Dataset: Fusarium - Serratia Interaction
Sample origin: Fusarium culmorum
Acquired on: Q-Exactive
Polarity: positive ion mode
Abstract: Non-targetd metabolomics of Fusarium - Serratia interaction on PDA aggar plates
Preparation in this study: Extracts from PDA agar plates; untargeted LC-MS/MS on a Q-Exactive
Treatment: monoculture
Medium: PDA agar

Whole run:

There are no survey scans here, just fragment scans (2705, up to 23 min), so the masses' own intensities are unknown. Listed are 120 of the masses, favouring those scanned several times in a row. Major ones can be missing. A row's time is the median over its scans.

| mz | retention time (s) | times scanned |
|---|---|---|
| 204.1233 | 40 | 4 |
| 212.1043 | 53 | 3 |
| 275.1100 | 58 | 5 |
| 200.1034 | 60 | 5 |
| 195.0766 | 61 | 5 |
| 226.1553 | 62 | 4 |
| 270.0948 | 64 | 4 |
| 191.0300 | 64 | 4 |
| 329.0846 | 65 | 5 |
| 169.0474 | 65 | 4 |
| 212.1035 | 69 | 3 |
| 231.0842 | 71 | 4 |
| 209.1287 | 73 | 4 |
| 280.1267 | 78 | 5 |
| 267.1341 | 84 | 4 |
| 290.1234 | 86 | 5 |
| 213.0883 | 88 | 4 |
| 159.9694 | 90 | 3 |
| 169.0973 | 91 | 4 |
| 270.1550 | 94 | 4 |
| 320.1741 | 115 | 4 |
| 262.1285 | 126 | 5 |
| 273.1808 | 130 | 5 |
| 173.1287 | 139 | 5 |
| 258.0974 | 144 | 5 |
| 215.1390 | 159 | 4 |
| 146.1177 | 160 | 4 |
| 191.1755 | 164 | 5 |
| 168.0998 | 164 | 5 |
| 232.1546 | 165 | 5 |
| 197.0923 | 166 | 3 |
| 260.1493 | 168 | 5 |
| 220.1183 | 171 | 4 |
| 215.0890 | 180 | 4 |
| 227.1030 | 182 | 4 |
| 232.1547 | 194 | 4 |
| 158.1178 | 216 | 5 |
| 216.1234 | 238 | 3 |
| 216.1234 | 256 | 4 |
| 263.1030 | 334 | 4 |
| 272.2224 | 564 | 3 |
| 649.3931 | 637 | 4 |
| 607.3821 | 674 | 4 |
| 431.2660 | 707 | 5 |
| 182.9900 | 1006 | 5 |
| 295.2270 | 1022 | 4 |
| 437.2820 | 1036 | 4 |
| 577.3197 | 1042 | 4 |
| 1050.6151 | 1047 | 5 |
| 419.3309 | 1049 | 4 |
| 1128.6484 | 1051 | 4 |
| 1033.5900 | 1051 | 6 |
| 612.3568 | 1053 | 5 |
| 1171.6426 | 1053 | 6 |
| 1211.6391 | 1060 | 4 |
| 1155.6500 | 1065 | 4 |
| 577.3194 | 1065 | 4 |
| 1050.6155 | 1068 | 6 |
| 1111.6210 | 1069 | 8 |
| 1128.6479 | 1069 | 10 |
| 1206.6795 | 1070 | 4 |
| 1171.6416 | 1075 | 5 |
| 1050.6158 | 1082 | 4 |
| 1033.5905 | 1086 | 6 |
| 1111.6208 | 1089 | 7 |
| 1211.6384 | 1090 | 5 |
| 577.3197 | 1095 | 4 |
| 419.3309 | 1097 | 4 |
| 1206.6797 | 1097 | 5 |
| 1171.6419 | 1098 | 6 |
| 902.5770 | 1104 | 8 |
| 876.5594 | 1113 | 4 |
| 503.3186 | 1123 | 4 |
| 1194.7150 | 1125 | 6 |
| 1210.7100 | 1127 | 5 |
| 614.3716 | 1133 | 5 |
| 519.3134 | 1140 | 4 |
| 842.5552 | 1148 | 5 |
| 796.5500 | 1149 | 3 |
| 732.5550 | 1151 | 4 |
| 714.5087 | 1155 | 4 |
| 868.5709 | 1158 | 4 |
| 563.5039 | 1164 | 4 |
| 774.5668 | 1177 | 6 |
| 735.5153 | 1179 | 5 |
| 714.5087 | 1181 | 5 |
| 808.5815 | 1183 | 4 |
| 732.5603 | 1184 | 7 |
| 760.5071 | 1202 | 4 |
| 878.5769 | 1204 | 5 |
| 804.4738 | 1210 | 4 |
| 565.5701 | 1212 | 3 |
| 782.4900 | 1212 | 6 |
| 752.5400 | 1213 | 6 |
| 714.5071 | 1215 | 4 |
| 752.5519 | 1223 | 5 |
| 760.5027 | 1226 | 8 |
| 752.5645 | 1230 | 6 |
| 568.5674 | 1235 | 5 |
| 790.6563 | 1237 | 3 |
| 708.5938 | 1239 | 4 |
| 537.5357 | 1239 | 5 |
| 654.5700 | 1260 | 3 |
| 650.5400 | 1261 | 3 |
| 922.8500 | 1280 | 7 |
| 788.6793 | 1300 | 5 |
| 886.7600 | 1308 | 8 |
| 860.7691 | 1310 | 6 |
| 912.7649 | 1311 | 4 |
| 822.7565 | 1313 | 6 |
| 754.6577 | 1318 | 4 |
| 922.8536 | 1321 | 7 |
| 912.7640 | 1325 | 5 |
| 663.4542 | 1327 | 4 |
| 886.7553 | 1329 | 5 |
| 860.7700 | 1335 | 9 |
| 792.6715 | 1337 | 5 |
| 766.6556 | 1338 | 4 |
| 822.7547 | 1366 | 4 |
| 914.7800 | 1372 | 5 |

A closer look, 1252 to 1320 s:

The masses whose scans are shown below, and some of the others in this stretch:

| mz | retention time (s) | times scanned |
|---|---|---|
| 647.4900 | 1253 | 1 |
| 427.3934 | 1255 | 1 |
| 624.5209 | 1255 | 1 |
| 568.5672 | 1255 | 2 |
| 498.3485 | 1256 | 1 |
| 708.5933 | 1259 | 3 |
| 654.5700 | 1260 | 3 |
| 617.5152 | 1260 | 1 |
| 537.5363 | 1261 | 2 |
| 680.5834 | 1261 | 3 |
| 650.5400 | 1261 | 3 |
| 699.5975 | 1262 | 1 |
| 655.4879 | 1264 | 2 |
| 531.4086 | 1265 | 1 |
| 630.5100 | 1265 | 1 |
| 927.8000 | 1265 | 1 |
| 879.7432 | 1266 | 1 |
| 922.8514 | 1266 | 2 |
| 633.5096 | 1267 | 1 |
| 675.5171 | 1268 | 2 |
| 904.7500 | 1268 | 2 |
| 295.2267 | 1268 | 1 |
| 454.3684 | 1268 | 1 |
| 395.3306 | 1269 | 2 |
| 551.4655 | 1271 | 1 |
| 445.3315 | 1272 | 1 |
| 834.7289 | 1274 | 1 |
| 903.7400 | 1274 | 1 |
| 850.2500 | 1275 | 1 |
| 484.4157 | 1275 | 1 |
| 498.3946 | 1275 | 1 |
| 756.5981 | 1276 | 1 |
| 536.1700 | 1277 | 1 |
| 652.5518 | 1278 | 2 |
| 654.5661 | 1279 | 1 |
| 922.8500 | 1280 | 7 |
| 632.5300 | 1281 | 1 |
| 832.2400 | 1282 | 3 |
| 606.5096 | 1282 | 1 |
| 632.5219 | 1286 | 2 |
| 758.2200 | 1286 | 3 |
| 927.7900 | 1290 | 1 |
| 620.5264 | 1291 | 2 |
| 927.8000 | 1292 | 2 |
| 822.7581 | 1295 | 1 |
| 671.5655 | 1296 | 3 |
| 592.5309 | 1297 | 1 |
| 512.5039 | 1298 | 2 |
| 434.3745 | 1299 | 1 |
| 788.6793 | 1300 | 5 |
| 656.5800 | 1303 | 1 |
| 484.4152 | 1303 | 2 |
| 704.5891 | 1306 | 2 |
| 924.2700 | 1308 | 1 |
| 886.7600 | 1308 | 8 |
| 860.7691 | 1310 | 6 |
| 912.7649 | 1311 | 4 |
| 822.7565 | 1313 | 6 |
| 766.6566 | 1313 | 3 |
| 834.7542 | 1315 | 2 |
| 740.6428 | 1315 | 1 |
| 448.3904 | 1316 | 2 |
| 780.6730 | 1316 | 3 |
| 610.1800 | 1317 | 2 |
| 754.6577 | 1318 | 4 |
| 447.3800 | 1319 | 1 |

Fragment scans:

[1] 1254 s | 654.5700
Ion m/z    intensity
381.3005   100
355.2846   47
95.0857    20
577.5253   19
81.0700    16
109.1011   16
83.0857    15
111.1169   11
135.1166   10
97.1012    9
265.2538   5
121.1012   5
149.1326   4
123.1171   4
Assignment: Ion C39H76NO6+, likely [M+NH4]+ of C39H72O6; structure open. Confidence 0.98.
Annotated peaks: 81.0700: C6H9+; 83.0857: C6H11+; 95.0857: C7H11+; 97.1012: C7H13+; 109.1011: C8H13+; 111.1169: C8H15+; 121.1012: C9H13+; 123.1171: C9H15+; 135.1166: C10H15+; 149.1326: C11H17+; 265.2538: C18H33O+; 355.2846: C21H39O4+; 381.3005: C23H41O4+

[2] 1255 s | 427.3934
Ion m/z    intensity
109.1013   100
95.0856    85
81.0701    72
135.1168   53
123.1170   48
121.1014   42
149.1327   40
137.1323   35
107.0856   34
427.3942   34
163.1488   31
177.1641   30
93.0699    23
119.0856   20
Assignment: Ion C30H51O+, likely [M+H]+ of C30H50O; structure open. Confidence 0.94. Class: Prenol lipids.
Annotated peaks: 81.0701: C6H9+; 93.0699: C7H9+; 95.0856: C7H11+; 107.0856: C8H11+; 109.1013: C8H13+; 119.0856: C9H11+; 121.1014: C9H13+; 123.1170: C9H15+; 135.1168: C10H15+; 137.1323: C10H17+; 149.1327: C11H17+; 163.1488: C12H19+; 177.1641: C13H21+; 427.3942: precursor
Ranked candidates for C30H50O [M+H]+: 0.48 Friedelin, CC1C(=O)CCC2C1(C)CCC1C2(C)CCC2(C)C3CC(C)(C)CCC3(C)CCC12C; 0.08 Germanicol, CC1(C)C=C2C3CCC4C5(C)CCC(O)C(C)(C)C5CCC4(C)C3(C)CCC2(C)CC1; 0.05 CC1C(=O)CCC2C1(C)CCC1(C)C3(C)CCC4(C)CCC(C)(C)CC4C3CCC21C; 0.03 CC1CC(C)(C)CC2C1CCC1(C)C3CCC4(C)C(C)C(=O)CCC4C3(C)CCC21C; 0.36 other

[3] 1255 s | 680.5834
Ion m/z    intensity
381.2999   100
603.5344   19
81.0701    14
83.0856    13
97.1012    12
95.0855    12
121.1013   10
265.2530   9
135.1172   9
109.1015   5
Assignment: Ion C41H78NO6+, likely [M+NH4]+ of C41H74O6; structure open. Confidence 1.00. Class: Glycerolipids.
Annotated peaks: 81.0701: C6H9+; 83.0856: C6H11+; 95.0855: C7H11+; 97.1012: C7H13+; 109.1015: C8H13+; 121.1013: C9H13+; 135.1172: C10H15+; 265.2530: C18H33O+; 381.2999: C23H41O4+; 603.5344: C39H71O4+ (loss of C2H7NO2)

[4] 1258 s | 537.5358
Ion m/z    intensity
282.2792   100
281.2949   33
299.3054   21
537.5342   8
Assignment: [M+H]+ of C34H68N2O2; a weak lead is N-[2-(hexadecanoylamino)ethyl]hexadecanamide, CCCCCCCCCCCCCCCC(=O)NCCNC(=O)CCCCCCCCCCCCCCC or something close to it. Confidence 0.58.
Annotated peaks: 281.2949: C18H37N2+; 282.2792: C18H36NO+; 299.3054: C18H39N2O+; 537.5342: precursor

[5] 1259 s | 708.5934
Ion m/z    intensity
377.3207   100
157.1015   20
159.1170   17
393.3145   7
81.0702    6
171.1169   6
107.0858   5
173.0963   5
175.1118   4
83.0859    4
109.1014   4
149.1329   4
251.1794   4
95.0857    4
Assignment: Ion C46H78NO4+, likely [M+NH4]+ of C46H74O4; structure open. Confidence 0.98. Class: Steroids and steroid derivatives.
Annotated peaks: 81.0702: C6H9+; 83.0859: C6H11+; 107.0858: C8H11+; 109.1014: C8H13+; 157.1015: C12H13+; 159.1170: C12H15+; 171.1169: C13H15+; 173.0963: C12H13O+; 175.1118: C12H15O+; 377.3207: C28H41+; 393.3145: C28H41O+
Ranked candidates for C46H74O4 [M+NH4]+: 0.24 CCCCCC=CCC=CCCCCCCCC(=O)OC1CCC2(C)C3CCC4(C)C(C(C)C=CC(C)C(C)C)CCC4C34C=CC2(C1)OO4; 0.04 Erinarol C, CCC=CCC=CCC=CCCCCCCCC(=O)OC1C=C2C3CCC(C(C)C=CC(C)C(C)C)C3(C)CCC2C2(C)CCC(O)CC12O; 0.72 other

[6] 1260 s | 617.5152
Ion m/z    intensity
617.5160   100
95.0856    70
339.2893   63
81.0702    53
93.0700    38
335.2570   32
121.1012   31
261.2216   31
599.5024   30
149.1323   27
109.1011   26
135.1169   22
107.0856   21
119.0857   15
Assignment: Tentative composition C39H69O5+. Confidence 0.70.
Annotated peaks: 81.0702: C6H9+; 93.0700: C7H9+; 95.0856: C7H11+; 107.0856: C8H11+; 109.1011: C8H13+; 119.0857: C9H11+; 121.1012: C9H13+; 135.1169: C10H15+; 149.1323: C11H17+; 261.2216: C18H29O+; 335.2570: C21H35O3+; 339.2893: C21H39O3+; 599.5024: C39H67O4+ (loss of H2O); 617.5160: precursor

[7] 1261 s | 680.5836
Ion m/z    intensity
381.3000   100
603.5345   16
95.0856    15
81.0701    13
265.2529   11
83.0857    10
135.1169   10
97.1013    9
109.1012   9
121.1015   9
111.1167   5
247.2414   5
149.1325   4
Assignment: Ion C41H78NO6+, likely [M+NH4]+ of C41H74O6; structure open. Confidence 1.00. Class: Glycerolipids.
Annotated peaks: 81.0701: C6H9+; 83.0857: C6H11+; 95.0856: C7H11+; 97.1013: C7H13+; 109.1012: C8H13+; 111.1167: C8H15+; 121.1015: C9H13+; 135.1169: C10H15+; 247.2414: C18H31+; 265.2529: C18H33O+; 381.3000: C23H41O4+; 603.5345: C39H71O4+ (loss of C2H7NO2)

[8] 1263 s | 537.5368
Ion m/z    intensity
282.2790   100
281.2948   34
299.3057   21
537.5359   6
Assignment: [M+H]+ of C34H68N2O2; a weak lead is N-[2-(hexadecanoylamino)ethyl]hexadecanamide, CCCCCCCCCCCCCCCC(=O)NCCNC(=O)CCCCCCCCCCCCCCC or something close to it. Confidence 0.58. Class: Fatty Acyls.
Annotated peaks: 281.2948: C18H37N2+; 282.2790: C18H36NO+; 299.3057: C18H39N2O+; 537.5359: precursor

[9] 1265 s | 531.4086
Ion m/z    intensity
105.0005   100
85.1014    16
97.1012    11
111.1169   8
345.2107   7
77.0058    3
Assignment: Ion C30H59O5S+, likely [M+H]+ of C30H58O5S; structure open. Confidence 0.97. Class: Carboxylic acids and derivatives.
Annotated peaks: 85.1014: C6H13+; 97.1012: C7H13+; 105.0005: C3H5O2S+; 111.1169: C8H15+; 345.2107: C18H33O4S+
Ranked candidates for C30H58O5S [M+H]+: 0.44 Didodecyl 3,3'-sulphinylbispropionate, CCCCCCCCCCCCOC(=O)CC[S+]([O-])CCC(=O)OCCCCCCCCCCCC; 0.04 CCCCCCCCCCCCOC(=O)CCSCCC(=O)OCCCCCCC(O)CCCCC; 0.03 CCCCCCCCCCCCOC(=O)CCSCC(O)C(=O)OCCCCCCCCCCCC; 0.03 CCCCCCCCCCCCOC(=O)CCSCCC(=O)OCCCCCCCCCCCCO (in silico); 0.46 other

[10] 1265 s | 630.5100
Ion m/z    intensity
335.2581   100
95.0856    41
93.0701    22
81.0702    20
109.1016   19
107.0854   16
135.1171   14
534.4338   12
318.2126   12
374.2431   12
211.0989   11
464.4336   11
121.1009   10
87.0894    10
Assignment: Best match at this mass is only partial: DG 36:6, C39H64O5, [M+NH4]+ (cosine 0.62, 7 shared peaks). Tentative formulas, best first: C39H68NO5+ 0.80. The first would be C39H64O5 as [M+NH4]+. Under C39H68NO5+: peaks explained: 534.4338 C36H56NO2+, 335.2581 C21H35O3+, 135.1171 C10H15+, 121.1009 C9H13+, 109.1016 C8H13+, 107.0854 C8H11+, 95.0856 C7H11+, 93.0701 C7H9+, 81.0702 C6H9+.

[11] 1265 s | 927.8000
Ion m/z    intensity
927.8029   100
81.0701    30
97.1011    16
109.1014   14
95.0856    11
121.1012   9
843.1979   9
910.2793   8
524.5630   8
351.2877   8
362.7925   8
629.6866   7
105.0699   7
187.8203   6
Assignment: Low-mass fragments fit 121.1012 C9H13+, 109.1014 C8H13+, 105.0699 C8H9+, 97.1011 C7H13+, 95.0856 C7H11+, 81.0701 C6H9+.

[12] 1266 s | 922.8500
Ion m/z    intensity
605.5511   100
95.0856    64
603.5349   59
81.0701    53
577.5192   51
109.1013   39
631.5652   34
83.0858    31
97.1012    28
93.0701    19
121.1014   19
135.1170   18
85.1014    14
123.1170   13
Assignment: Low-mass fragments fit 135.1170 C10H15+, 123.1170 C9H15+, 121.1014 C9H13+, 109.1013 C8H13+, 97.1012 C7H13+, 95.0856 C7H11+, 93.0701 C7H9+, 85.1014 C6H13+, 83.0858 C6H11+, 81.0701 C6H9+.

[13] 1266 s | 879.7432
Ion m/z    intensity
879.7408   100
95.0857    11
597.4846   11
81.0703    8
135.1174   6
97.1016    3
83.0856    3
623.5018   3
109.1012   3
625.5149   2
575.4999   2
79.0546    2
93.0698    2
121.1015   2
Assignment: Ion C55H100NaO6+, likely [M+Na]+ of C55H100O6; structure open. Confidence 0.94. Class: Glycerolipids.
Annotated peaks: 79.0546: C6H7+; 81.0703: C6H9+; 83.0856: C6H11+; 93.0698: C7H9+; 95.0857: C7H11+; 97.1016: C7H13+; 109.1012: C8H13+; 121.1015: C9H13+; 135.1174: C10H15+; 575.4999: C35H68NaO4+; 597.4846: C37H66NaO4+; 623.5018: C39H68NaO4+; 625.5149: C39H70NaO4+; 879.7408: precursor

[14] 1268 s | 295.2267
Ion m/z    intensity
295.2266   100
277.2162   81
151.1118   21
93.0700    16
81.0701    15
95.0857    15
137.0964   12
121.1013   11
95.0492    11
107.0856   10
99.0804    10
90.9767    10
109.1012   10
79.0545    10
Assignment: The ion is C18H31O3+. Confidence 1.00.
Annotated peaks: 79.0545: C6H7+; 81.0701: C6H9+; 93.0700: C7H9+; 95.0492: C6H7O+; 95.0857: C7H11+; 99.0804: C6H11O+; 107.0856: C8H11+; 109.1012: C8H13+; 121.1013: C9H13+; 137.0964: C9H13O+; 151.1118: C10H15O+; 277.2162: C18H29O2+ (loss of H2O); 295.2266: precursor

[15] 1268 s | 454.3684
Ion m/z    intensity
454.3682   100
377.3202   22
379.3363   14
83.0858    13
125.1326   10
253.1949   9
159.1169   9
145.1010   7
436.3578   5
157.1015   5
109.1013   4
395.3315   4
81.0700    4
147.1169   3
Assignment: Tentative composition C30H48NO2+. Confidence 0.78.
Annotated peaks: 81.0700: C6H9+; 83.0858: C6H11+; 109.1013: C8H13+; 125.1326: C9H17+; 145.1010: C11H13+; 147.1169: C11H15+; 157.1015: C12H13+; 159.1169: C12H15+; 253.1949: C19H25+; 377.3202: C28H41+ (loss of C2H7NO2); 379.3363: C28H43+ (loss of C2H5NO2); 395.3315: C28H43O+ (loss of C2H5NO); 436.3578: C30H46NO+ (loss of H2O); 454.3682: precursor

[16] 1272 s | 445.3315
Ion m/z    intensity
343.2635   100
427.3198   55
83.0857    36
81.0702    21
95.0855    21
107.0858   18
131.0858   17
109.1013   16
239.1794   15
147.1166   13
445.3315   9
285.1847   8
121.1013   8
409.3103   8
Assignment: Formula only (level 4): ion C28H45O4+; adduct uncertain.
Annotated peaks: 81.0702: C6H9+; 83.0857: C6H11+; 95.0855: C7H11+; 107.0858: C8H11+; 109.1013: C8H13+; 121.1013: C9H13+; 131.0858: C10H11+; 147.1166: C11H15+; 239.1794: C18H23+; 285.1847: C19H25O2+; 343.2635: C23H35O2+; 409.3103: C28H41O2+ (loss of 2 H2O); 427.3198: C28H43O3+ (loss of H2O); 445.3315: precursor

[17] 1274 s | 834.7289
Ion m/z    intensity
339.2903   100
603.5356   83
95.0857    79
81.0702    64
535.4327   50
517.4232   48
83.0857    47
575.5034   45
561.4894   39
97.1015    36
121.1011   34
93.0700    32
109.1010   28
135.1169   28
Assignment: Low-mass fragments fit 135.1169 C10H15+, 121.1011 C9H13+, 109.1010 C8H13+, 97.1015 C7H13+, 95.0857 C7H11+, 93.0700 C7H9+, 83.0857 C6H11+, 81.0702 C6H9+.

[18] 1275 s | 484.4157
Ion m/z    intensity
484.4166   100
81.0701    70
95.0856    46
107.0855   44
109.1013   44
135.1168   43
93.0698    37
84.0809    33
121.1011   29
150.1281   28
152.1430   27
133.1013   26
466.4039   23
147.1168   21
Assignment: The ion is C32H54NO2+. Confidence 1.00. Class: Prenol lipids.
Annotated peaks: 81.0701: C6H9+; 84.0809: C5H10N+; 93.0698: C7H9+; 95.0856: C7H11+; 107.0855: C8H11+; 109.1013: C8H13+; 121.1011: C9H13+; 133.1013: C10H13+; 135.1168: C10H15+; 147.1168: C11H15+; 150.1281: C10H16N+; 152.1430: C10H18N+; 466.4039: C32H52NO+ (loss of H2O); 484.4166: precursor

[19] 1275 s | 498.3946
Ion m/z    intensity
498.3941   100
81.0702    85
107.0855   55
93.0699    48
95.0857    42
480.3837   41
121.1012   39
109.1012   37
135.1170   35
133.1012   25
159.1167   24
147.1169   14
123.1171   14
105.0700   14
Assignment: The ion is C32H52NO3+. Confidence 0.99.
Annotated peaks: 81.0702: C6H9+; 93.0699: C7H9+; 95.0857: C7H11+; 105.0700: C8H9+; 107.0855: C8H11+; 109.1012: C8H13+; 121.1012: C9H13+; 123.1171: C9H15+; 133.1012: C10H13+; 135.1170: C10H15+; 147.1169: C11H15+; 159.1167: C12H15+; 480.3837: C32H50NO2+ (loss of H2O); 498.3941: precursor

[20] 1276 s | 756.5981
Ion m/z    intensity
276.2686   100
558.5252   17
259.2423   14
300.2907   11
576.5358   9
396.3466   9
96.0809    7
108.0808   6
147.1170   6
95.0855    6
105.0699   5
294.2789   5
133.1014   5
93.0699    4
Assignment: Ion C43H82NO9+, likely [M+H]+ of C43H81NO9; structure open. Confidence 0.99.
Annotated peaks: 93.0699: C7H9+; 95.0855: C7H11+; 96.0809: C6H10N+; 105.0699: C8H9+; 108.0808: C7H10N+; 133.1014: C10H13+; 147.1170: C11H15+; 259.2423: C19H31+; 276.2686: C19H34N+; 294.2789: C19H36NO+; 300.2907: C18H38NO2+; 396.3466: C24H46NO3+; 558.5252: C37H68NO2+; 576.5358: C37H70NO3+

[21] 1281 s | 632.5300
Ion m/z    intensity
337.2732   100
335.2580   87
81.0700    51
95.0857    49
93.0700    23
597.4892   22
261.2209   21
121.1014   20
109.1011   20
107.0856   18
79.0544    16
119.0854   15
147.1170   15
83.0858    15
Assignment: Tentative composition C39H70NO5+.
Annotated peaks: 79.0544: C6H7+; 81.0700: C6H9+; 83.0858: C6H11+; 93.0700: C7H9+; 95.0857: C7H11+; 107.0856: C8H11+; 109.1011: C8H13+; 119.0854: C9H11+; 121.1014: C9H13+; 147.1170: C11H15+; 261.2209: C18H29O+; 335.2580: C21H35O3+; 337.2732: C21H37O3+; 597.4892: C39H65O4+ (loss of H2O + NH3)

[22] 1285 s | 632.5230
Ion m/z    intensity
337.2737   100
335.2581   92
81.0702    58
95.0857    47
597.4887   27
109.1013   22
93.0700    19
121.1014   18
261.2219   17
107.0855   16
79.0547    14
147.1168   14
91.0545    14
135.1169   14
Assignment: Lipid: DG 18:2_18:3 (C39H66O5, [M+NH4]+).
Annotated peaks: 79.0547: C6H7+; 81.0702: C6H9+; 91.0545: C7H7+; 93.0700: C7H9+; 95.0857: C7H11+; 107.0855: C8H11+; 109.1013: C8H13+; 121.1014: C9H13+; 135.1169: C10H15+; 147.1168: C11H15+; 261.2219: C18H29O+; 335.2581: C21H35O3+; 337.2737: C21H37O3+; 597.4887: C39H65O4+ (loss of H2O + NH3)

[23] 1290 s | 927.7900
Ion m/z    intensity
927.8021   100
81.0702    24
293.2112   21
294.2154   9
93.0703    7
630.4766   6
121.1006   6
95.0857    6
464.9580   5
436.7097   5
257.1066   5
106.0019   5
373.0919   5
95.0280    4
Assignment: Low-mass fragments fit 121.1006 C9H13+, 95.0857 C7H11+, 93.0703 C7H9+, 81.0702 C6H9+.

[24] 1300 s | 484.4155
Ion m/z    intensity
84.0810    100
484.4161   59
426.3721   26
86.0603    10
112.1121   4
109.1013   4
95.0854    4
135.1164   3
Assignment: Tentative composition C32H54NO2+. Confidence 0.85.
Annotated peaks: 84.0810: C5H10N+; 86.0603: C4H8NO+; 109.1013: C8H13+; 112.1121: C7H14N+; 426.3721: C29H48NO+ (loss of C3H6O); 484.4161: precursor
Ranked candidates for C32H53NO2 [M+H]+: 0.21 CC(=O)OC1CCC2(C)C3=C(CCC2C1(C)C)C1(C)CCC(C(C)CCC2NC2(C)C)C1(C)CC3; 0.79 other

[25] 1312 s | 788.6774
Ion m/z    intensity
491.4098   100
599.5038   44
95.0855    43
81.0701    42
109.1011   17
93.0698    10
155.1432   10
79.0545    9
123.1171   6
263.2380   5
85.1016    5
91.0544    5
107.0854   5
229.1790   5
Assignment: [M+NH4]+ of TG 46:4, C49H86O6 (rule-based lipid annotation).
Annotated peaks: 79.0545: C6H7+; 81.0701: C6H9+; 85.1016: C6H13+; 91.0544: C7H7+; 93.0698: C7H9+; 95.0855: C7H11+; 107.0854: C8H11+; 109.1011: C8H13+; 123.1171: C9H15+; 155.1432: C10H19O+; 229.1790: C13H25O3+; 263.2380: C18H31O+; 491.4098: C31H55O4+; 599.5038: C39H67O4+

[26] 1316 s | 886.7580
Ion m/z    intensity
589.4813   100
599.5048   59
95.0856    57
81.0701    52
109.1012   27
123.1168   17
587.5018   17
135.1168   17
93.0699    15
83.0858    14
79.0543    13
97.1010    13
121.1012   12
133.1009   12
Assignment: Low-mass fragments fit 135.1168 C10H15+, 133.1009 C10H13+, 123.1168 C9H15+, 121.1012 C9H13+, 109.1012 C8H13+, 97.1010 C7H13+, 95.0856 C7H11+, 93.0699 C7H9+, 83.0858 C6H11+, 81.0701 C6H9+, 79.0543 C6H7+.

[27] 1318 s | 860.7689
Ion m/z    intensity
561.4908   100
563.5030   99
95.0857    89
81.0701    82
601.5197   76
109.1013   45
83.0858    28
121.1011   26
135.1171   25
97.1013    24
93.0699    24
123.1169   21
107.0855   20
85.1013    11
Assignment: [M+NH4]+ of TG 51:3, C54H98O6 (rule-based lipid annotation). Sum composition; the individual chains are not resolved.
Annotated peaks: 81.0701: C6H9+; 83.0858: C6H11+; 85.1013: C6H13+; 93.0699: C7H9+; 95.0857: C7H11+; 97.1013: C7H13+; 107.0855: C8H11+; 109.1013: C8H13+; 121.1011: C9H13+; 123.1169: C9H15+; 135.1171: C10H15+; 561.4908: C36H65O4+; 563.5030: C36H67O4+; 601.5197: C39H69O4+

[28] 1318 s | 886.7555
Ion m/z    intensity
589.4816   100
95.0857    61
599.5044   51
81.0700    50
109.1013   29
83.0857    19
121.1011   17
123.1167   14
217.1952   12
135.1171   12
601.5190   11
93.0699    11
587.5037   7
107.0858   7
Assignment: Tentative composition C55H100NO7+. This ion alone may not settle the call. Confidence 0.83.
Annotated peaks: 81.0700: C6H9+; 83.0857: C6H11+; 93.0699: C7H9+; 95.0857: C7H11+; 107.0858: C8H11+; 109.1013: C8H13+; 121.1011: C9H13+; 123.1167: C9H15+; 135.1171: C10H15+; 217.1952: C16H25+; 587.5037: C38H67O4+; 589.4816: C37H65O5+; 599.5044: C39H67O4+; 601.5190: C39H69O4+

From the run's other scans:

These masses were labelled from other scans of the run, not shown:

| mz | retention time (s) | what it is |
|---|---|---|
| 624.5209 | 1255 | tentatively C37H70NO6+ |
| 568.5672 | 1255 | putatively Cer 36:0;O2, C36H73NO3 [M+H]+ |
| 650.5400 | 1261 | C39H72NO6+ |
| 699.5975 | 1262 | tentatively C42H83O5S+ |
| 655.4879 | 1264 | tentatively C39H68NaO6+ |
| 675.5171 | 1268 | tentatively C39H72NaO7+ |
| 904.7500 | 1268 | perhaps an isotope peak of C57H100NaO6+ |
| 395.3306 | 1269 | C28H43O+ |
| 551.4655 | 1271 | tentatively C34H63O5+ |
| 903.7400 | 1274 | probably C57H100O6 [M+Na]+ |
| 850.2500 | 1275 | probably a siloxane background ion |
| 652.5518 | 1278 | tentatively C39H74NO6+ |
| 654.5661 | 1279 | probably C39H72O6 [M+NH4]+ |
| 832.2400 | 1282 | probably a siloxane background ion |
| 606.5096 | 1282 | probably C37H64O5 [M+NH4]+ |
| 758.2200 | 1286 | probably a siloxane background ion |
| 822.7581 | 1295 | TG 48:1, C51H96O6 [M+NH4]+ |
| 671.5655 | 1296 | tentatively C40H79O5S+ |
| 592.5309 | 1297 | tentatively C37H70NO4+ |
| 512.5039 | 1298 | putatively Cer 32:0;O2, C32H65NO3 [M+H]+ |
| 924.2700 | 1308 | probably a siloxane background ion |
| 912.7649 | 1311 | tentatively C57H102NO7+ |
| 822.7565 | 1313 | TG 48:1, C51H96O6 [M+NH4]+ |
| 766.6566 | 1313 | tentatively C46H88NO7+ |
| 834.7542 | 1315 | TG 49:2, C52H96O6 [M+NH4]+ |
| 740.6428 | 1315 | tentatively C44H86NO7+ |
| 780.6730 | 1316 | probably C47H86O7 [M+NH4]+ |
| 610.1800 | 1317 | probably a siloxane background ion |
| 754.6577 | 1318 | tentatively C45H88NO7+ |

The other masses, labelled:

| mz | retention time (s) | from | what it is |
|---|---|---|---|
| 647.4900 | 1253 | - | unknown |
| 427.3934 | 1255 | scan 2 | probably C30H50O [M+H]+ |
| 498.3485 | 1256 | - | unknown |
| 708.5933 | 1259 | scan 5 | probably C46H74O4 [M+NH4]+ |
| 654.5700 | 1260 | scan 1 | probably C39H72O6 [M+NH4]+ |
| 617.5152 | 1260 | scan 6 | tentatively C39H69O5+ |
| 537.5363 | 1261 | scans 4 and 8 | tentatively N-[2-(hexadecanoylamino)ethyl]hexadecanamide or an isomer, C34H68N2O2 [M+H]+, usually a lab contaminant |
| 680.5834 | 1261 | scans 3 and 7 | probably C41H74O6 [M+NH4]+ |
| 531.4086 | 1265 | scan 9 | probably C30H58O5S [M+H]+ |
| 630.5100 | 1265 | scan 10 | unknown |
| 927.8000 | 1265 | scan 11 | unknown |
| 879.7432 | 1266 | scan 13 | probably C55H100O6 [M+Na]+ |
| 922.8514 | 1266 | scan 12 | unknown |
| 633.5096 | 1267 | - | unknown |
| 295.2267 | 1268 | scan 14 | C18H31O3+ |
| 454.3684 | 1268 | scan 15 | tentatively C30H48NO2+ |
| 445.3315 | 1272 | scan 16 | C28H45O4+ |
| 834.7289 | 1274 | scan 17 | unknown |
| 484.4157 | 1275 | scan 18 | C32H54NO2+ |
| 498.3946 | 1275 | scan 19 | C32H52NO3+ |
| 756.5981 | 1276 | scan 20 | probably C43H81NO9 [M+H]+ |
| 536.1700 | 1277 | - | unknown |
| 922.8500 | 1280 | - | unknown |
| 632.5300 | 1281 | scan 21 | tentatively C39H70NO5+ |
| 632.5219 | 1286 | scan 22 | DG 18:2_18:3, C39H66O5 [M+NH4]+ |
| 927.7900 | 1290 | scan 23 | unknown |
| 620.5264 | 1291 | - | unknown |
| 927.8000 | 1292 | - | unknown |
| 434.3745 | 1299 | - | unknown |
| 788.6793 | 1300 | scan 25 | TG 46:4, C49H86O6 [M+NH4]+ |
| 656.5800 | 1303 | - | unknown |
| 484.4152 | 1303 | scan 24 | tentatively C32H54NO2+ |
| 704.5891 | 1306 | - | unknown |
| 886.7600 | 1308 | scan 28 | tentatively C55H100NO7+ |
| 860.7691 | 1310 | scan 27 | TG 51:3, C54H98O6 [M+NH4]+ |
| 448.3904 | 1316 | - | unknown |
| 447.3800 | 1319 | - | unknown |